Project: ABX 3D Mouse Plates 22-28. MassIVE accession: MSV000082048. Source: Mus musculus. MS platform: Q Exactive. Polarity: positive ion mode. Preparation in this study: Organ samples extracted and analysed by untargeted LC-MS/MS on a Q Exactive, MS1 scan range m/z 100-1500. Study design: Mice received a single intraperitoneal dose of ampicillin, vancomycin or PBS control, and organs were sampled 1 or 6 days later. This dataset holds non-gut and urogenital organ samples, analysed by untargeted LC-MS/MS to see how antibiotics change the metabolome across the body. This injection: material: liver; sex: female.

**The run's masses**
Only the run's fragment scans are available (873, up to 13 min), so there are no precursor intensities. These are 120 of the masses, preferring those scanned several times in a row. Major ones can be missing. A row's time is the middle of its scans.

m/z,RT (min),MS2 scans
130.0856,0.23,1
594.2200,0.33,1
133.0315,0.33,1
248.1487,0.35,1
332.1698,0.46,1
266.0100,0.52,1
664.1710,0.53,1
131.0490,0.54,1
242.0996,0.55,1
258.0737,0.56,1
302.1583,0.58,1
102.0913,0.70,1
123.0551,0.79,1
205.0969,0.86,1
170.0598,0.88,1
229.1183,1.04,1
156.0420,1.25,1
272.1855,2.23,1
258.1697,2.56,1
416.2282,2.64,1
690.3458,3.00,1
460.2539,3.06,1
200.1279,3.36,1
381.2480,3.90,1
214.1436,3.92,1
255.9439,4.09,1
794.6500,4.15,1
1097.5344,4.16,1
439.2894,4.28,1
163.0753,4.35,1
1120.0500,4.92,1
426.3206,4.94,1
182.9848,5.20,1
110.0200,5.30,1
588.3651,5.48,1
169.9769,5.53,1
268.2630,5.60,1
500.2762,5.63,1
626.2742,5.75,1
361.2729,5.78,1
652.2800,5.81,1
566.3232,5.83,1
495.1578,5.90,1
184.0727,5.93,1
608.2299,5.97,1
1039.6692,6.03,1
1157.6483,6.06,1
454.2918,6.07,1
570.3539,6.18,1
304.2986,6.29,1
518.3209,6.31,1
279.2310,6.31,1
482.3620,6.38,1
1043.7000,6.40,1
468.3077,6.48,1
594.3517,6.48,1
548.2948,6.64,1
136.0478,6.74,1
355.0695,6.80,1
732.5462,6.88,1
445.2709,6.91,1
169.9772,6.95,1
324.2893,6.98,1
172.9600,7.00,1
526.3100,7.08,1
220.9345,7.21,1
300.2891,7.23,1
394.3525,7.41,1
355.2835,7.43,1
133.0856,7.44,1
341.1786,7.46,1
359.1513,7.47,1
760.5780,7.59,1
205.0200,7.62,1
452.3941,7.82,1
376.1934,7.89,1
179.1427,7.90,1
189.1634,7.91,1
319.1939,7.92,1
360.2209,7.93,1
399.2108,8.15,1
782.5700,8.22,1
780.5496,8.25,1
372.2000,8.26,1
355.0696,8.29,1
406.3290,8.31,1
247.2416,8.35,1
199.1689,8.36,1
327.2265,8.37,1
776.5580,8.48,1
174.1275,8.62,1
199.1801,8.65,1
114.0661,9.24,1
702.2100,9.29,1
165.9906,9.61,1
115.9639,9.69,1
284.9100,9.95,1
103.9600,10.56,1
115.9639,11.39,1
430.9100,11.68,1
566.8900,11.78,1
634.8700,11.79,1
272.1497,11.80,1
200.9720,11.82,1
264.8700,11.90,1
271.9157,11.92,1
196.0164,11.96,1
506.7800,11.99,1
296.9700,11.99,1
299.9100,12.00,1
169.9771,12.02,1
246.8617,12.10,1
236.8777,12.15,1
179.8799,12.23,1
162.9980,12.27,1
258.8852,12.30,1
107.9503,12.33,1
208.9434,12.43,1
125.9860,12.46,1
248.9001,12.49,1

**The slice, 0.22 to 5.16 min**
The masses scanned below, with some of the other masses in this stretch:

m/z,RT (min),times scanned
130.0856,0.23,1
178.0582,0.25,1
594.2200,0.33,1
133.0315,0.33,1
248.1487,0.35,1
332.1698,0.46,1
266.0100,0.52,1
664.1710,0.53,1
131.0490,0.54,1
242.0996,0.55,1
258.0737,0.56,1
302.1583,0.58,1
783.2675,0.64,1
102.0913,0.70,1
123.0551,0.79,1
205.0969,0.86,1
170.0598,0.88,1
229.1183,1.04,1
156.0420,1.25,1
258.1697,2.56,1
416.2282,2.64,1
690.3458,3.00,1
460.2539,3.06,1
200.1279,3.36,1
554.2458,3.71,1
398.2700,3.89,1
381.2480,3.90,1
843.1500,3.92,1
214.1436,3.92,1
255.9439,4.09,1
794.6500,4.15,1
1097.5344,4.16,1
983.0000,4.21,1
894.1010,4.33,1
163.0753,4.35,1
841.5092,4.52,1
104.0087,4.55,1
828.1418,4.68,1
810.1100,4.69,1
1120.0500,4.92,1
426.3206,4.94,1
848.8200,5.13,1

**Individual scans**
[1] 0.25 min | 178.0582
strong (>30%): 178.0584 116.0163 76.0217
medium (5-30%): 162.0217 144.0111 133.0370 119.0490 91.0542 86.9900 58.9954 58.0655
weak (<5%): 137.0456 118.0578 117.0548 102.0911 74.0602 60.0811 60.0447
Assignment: Tentative composition C6H9N3NaO2+. This scan alone may not settle the call. Some main peaks are unassigned, so the spectrum may be mixed.

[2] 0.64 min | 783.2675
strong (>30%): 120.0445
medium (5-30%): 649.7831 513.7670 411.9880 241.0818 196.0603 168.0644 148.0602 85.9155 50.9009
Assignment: Ion C32H43N6O17+, likely [M+H]+ of C32H42N6O17; structure open.
Candidates for C32H42N6O17 [M+H]+, with the chance of each:
- Nc1ccc(C(=O)NC(CCC(=O)NC(CCC(=O)NC(CCC(=O)NC(CCC(=O)NC(CCC(=O)O)C(=O)O)C(=O)O)C(=O)O)C(=O)O)C(=O)O)cc1 (in silico) (0.21)
- not listed (0.79)
Annotated peaks:
- 120.0445 = C7H6NO+
- 148.0602 = C5H10NO4+
- 196.0603 = C9H10NO4+
- 241.0818 = C10H13N2O5+

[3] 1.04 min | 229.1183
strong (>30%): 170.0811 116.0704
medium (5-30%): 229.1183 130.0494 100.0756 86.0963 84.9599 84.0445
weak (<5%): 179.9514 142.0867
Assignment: Ion C10H17N2O4+, likely [M+H]+ of C10H16N2O4; structure open.
Annotated peaks:
- 84.0445 = C4H6NO+
- 86.0963 = C5H12N+
- 100.0756 = C5H10NO+
- 116.0704 = C5H10NO2+
- 130.0494 = C5H8NO3+
- 142.0867 = C7H12NO2+
- 170.0811 = C8H12NO3+
- 229.1183 = C10H17N2O4+ (precursor)

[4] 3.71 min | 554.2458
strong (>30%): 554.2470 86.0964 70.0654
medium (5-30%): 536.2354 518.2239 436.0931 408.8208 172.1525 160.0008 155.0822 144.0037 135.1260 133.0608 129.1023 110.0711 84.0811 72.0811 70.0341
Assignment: Losses from the precursor: H2O to 536.2354, 2 H2O to 518.2239. Small ions: 129.1023 C6H13N2O+, 110.0711 C5H8N3+, 86.0964 C5H12N+, 84.0811 C5H10N+, 72.0811 C4H10N+, 70.0654 C4H8N+. Commonly read as 110.0711 (histidine immonium), 86.0964 (leucine or isoleucine immonium), 70.0654 (proline immonium), though other structures fit. Ranked ion formulas (unconfirmed): C27H37N3NaO8+ 0.20. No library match.

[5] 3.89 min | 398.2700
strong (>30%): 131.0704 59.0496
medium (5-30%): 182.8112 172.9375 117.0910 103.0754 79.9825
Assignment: Small ions: 131.0704 C6H11O3+, 117.0910 C6H13O2+, 103.0754 C5H11O2+, 59.0496 C3H7O+. Ranked ion formulas (unconfirmed): C25H36NO3+ 0.36; C22H40NO3S+ 0.11. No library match.

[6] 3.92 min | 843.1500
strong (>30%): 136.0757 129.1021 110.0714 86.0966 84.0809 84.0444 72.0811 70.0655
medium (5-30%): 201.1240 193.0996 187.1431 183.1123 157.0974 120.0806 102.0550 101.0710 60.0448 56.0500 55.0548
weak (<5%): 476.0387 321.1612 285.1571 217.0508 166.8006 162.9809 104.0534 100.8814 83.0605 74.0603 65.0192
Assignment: Small ions: 157.0974 C7H13N2O2+, 136.0757 C8H10NO+, 129.1021 C6H13N2O+, 120.0806 C8H10N+, 110.0714 C5H8N3+, 102.0550 C4H8NO2+, 101.0710 C4H9N2O+, 86.0966 C5H12N+, 84.0809 C5H10N+, 84.0444 C4H6NO+, 72.0811 C4H10N+, 70.0655 C4H8N+, 60.0448 C2H6NO+, 56.0500 C3H6N+, 55.0548 C4H7+. Commonly read as 136.0757 (tyrosine immonium), 120.0806 (phenylalanine immonium), 110.0714 (histidine immonium), though other structures fit. No formula scored well. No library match.

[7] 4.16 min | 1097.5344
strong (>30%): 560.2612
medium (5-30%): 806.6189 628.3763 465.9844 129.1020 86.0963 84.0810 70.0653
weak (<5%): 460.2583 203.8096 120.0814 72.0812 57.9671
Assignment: Small ions: 129.1020 C6H13N2O+, 86.0963 C5H12N+, 84.0810 C5H10N+, 70.0653 C4H8N+. Commonly read as 86.0963 (leucine or isoleucine immonium), 70.0653 (proline immonium), though other structures fit. No formula scored well. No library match.

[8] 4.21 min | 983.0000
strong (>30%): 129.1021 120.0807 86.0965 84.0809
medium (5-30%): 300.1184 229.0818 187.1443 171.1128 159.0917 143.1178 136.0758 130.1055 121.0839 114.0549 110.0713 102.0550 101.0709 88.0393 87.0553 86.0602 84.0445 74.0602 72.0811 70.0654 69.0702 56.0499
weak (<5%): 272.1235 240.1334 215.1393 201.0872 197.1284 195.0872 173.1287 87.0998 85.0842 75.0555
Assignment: Small ions: 171.1128 C8H15N2O2+, 159.0917 C10H11N2+, 143.1178 C7H15N2O+, 136.0758 C8H10NO+, 129.1021 C6H13N2O+, 120.0807 C8H10N+, 114.0549 C5H8NO2+, 110.0713 C5H8N3+, 102.0550 C4H8NO2+, 101.0709 C4H9N2O+, 88.0393 C3H6NO2+, 87.0553 C3H7N2O+, 86.0965 C5H12N+, 86.0602 C4H8NO+, 84.0809 C5H10N+, 84.0445 C4H6NO+, 74.0602 C3H8NO+, 72.0811 C4H10N+, 70.0654 C4H8N+, 69.0702 C5H9+, 56.0499 C3H6N+. Commonly read as 120.0807 (phenylalanine immonium), 110.0713 (histidine immonium), 86.0965 (leucine or isoleucine immonium), though other structures fit. No formula scored well. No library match.

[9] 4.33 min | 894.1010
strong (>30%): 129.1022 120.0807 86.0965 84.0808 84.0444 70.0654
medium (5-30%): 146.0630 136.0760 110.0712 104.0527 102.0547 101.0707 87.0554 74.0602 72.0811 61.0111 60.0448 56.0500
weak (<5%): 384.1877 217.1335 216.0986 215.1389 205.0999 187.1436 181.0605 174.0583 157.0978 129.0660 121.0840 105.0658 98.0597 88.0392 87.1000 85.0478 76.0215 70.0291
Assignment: Small ions: 136.0760 C8H10NO+, 129.1022 C6H13N2O+, 120.0807 C8H10N+, 110.0712 C5H8N3+, 102.0547 C4H8NO2+, 101.0707 C4H9N2O+, 87.0554 C3H7N2O+, 86.0965 C5H12N+, 84.0808 C5H10N+, 84.0444 C4H6NO+, 74.0602 C3H8NO+, 72.0811 C4H10N+, 70.0654 C4H8N+, 60.0448 C2H6NO+, 56.0500 C3H6N+. Commonly read as 120.0807 (phenylalanine immonium), 86.0965 (leucine or isoleucine immonium), 84.0808 (lysine or pipecolate immonium), though other structures fit. No formula scored well. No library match.

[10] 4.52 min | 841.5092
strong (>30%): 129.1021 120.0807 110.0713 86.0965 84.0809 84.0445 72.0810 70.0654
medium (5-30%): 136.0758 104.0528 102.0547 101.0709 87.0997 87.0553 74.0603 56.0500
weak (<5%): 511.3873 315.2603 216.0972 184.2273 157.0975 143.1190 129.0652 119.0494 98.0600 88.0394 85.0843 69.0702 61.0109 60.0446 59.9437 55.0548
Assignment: Small ions: 136.0758 C8H10NO+, 129.1021 C6H13N2O+, 120.0807 C8H10N+, 110.0713 C5H8N3+, 102.0547 C4H8NO2+, 101.0709 C4H9N2O+, 87.0553 C3H7N2O+, 86.0965 C5H12N+, 84.0809 C5H10N+, 84.0445 C4H6NO+, 74.0603 C3H8NO+, 72.0810 C4H10N+, 70.0654 C4H8N+, 56.0500 C3H6N+. Commonly read as 136.0758 (tyrosine immonium), 120.0807 (phenylalanine immonium), 110.0713 (histidine immonium), though other structures fit. No formula scored well. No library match.

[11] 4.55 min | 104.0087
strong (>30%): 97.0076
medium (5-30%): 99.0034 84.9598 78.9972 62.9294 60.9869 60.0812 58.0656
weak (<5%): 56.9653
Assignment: No formula scored well. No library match.

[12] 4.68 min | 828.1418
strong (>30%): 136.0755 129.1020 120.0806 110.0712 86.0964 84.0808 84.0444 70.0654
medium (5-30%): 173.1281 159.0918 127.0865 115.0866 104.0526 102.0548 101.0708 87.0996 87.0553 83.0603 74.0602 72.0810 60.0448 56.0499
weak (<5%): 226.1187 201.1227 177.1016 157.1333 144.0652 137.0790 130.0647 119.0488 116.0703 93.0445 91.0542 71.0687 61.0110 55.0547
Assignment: Small ions: 159.0918 C10H11N2+, 136.0755 C8H10NO+, 129.1020 C6H13N2O+, 127.0865 C6H11N2O+, 120.0806 C8H10N+, 115.0866 C5H11N2O+, 110.0712 C5H8N3+, 102.0548 C4H8NO2+, 101.0708 C4H9N2O+, 87.0553 C3H7N2O+, 86.0964 C5H12N+, 84.0808 C5H10N+, 84.0444 C4H6NO+, 83.0603 C4H7N2+, 74.0602 C3H8NO+, 72.0810 C4H10N+, 70.0654 C4H8N+, 60.0448 C2H6NO+, 56.0499 C3H6N+. Commonly read as 136.0755 (tyrosine immonium), 120.0806 (phenylalanine immonium), 110.0712 (histidine immonium), though other structures fit. No formula scored well. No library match.

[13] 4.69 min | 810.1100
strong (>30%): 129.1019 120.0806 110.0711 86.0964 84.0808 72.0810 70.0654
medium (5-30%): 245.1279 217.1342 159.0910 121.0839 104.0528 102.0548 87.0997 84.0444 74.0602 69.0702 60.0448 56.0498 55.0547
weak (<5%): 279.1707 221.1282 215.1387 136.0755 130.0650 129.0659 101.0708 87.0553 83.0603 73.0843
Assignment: Small ions: 159.0910 C10H11N2+, 129.1019 C6H13N2O+, 120.0806 C8H10N+, 110.0711 C5H8N3+, 102.0548 C4H8NO2+, 86.0964 C5H12N+, 84.0808 C5H10N+, 84.0444 C4H6NO+, 74.0602 C3H8NO+, 72.0810 C4H10N+, 70.0654 C4H8N+, 69.0702 C5H9+, 60.0448 C2H6NO+, 56.0498 C3H6N+, 55.0547 C4H7+. Commonly read as 120.0806 (phenylalanine immonium), 110.0711 (histidine immonium), 86.0964 (leucine or isoleucine immonium), though other structures fit. No formula scored well. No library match.

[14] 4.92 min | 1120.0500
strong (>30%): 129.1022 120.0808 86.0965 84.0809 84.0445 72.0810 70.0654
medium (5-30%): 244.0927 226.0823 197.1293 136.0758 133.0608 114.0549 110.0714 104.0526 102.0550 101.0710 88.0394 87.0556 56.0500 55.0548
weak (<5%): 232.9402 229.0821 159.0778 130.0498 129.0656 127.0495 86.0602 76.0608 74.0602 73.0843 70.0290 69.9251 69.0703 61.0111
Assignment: Small ions: 136.0758 C8H10NO+, 129.1022 C6H13N2O+, 120.0808 C8H10N+, 114.0549 C5H8NO2+, 110.0714 C5H8N3+, 102.0550 C4H8NO2+, 101.0710 C4H9N2O+, 88.0394 C3H6NO2+, 87.0556 C3H7N2O+, 86.0965 C5H12N+, 84.0809 C5H10N+, 84.0445 C4H6NO+, 72.0810 C4H10N+, 70.0654 C4H8N+, 56.0500 C3H6N+, 55.0548 C4H7+. Commonly read as 136.0758 (tyrosine immonium), 120.0808 (phenylalanine immonium), 86.0965 (leucine or isoleucine immonium), though other structures fit. No formula scored well. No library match.

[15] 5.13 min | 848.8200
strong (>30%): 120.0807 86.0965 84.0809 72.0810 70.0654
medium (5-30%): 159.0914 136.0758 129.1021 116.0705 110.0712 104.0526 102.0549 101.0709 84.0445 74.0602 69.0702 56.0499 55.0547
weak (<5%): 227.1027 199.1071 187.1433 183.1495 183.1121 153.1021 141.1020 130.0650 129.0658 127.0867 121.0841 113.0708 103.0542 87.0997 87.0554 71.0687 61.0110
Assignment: Small ions: 159.0914 C10H11N2+, 136.0758 C8H10NO+, 129.1021 C6H13N2O+, 120.0807 C8H10N+, 116.0705 C5H10NO2+, 110.0712 C5H8N3+, 102.0549 C4H8NO2+, 101.0709 C4H9N2O+, 86.0965 C5H12N+, 84.0809 C5H10N+, 84.0445 C4H6NO+, 74.0602 C3H8NO+, 72.0810 C4H10N+, 70.0654 C4H8N+, 69.0702 C5H9+, 56.0499 C3H6N+, 55.0547 C4H7+. Commonly read as 120.0807 (phenylalanine immonium), 110.0712 (histidine immonium), 86.0965 (leucine or isoleucine immonium), though other structures fit. No formula scored well. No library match.

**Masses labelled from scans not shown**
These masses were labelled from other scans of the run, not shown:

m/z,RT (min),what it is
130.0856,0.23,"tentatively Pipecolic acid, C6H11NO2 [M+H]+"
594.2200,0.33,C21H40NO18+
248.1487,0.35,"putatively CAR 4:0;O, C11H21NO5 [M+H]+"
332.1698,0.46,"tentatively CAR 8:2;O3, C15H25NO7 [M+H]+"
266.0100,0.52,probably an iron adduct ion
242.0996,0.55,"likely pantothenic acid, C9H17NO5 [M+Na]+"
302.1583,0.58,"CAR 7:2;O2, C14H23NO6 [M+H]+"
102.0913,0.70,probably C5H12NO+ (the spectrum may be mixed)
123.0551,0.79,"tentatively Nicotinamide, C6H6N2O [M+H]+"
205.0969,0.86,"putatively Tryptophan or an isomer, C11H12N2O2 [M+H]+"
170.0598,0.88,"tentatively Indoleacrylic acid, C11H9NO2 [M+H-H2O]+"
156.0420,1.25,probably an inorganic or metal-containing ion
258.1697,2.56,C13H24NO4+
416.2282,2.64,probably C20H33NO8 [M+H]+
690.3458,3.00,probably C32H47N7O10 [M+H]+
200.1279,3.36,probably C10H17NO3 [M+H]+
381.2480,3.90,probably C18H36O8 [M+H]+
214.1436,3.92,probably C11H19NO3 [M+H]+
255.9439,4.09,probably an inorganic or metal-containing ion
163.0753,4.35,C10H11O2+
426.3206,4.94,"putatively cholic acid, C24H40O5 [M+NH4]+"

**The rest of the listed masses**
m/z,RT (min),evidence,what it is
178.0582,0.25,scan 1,tentatively C6H9N3NaO2+ (the spectrum may be mixed)
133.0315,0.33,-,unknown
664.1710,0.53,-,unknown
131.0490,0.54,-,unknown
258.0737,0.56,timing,probably [M+K]+ of the molecule that gives 242.0996 (likely pantothenic acid)
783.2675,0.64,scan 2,probably C32H42N6O17 [M+H]+
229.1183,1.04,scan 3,probably C10H16N2O4 [M+H]+
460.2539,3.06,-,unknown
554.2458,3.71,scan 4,unknown
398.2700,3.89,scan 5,unknown
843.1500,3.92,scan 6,unknown
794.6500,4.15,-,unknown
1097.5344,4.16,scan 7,unknown
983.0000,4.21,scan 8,unknown
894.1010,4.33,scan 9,unknown
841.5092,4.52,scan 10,unknown
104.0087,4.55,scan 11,unknown
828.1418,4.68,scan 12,unknown
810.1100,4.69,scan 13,unknown
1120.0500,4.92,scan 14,unknown
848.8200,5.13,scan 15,unknown

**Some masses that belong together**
- At 0.55 min, 2 masses probably come from one molecule, likely pantothenic acid (C9H17NO5): 242.0996 [M+Na]+ and 258.0737 [M+K]+.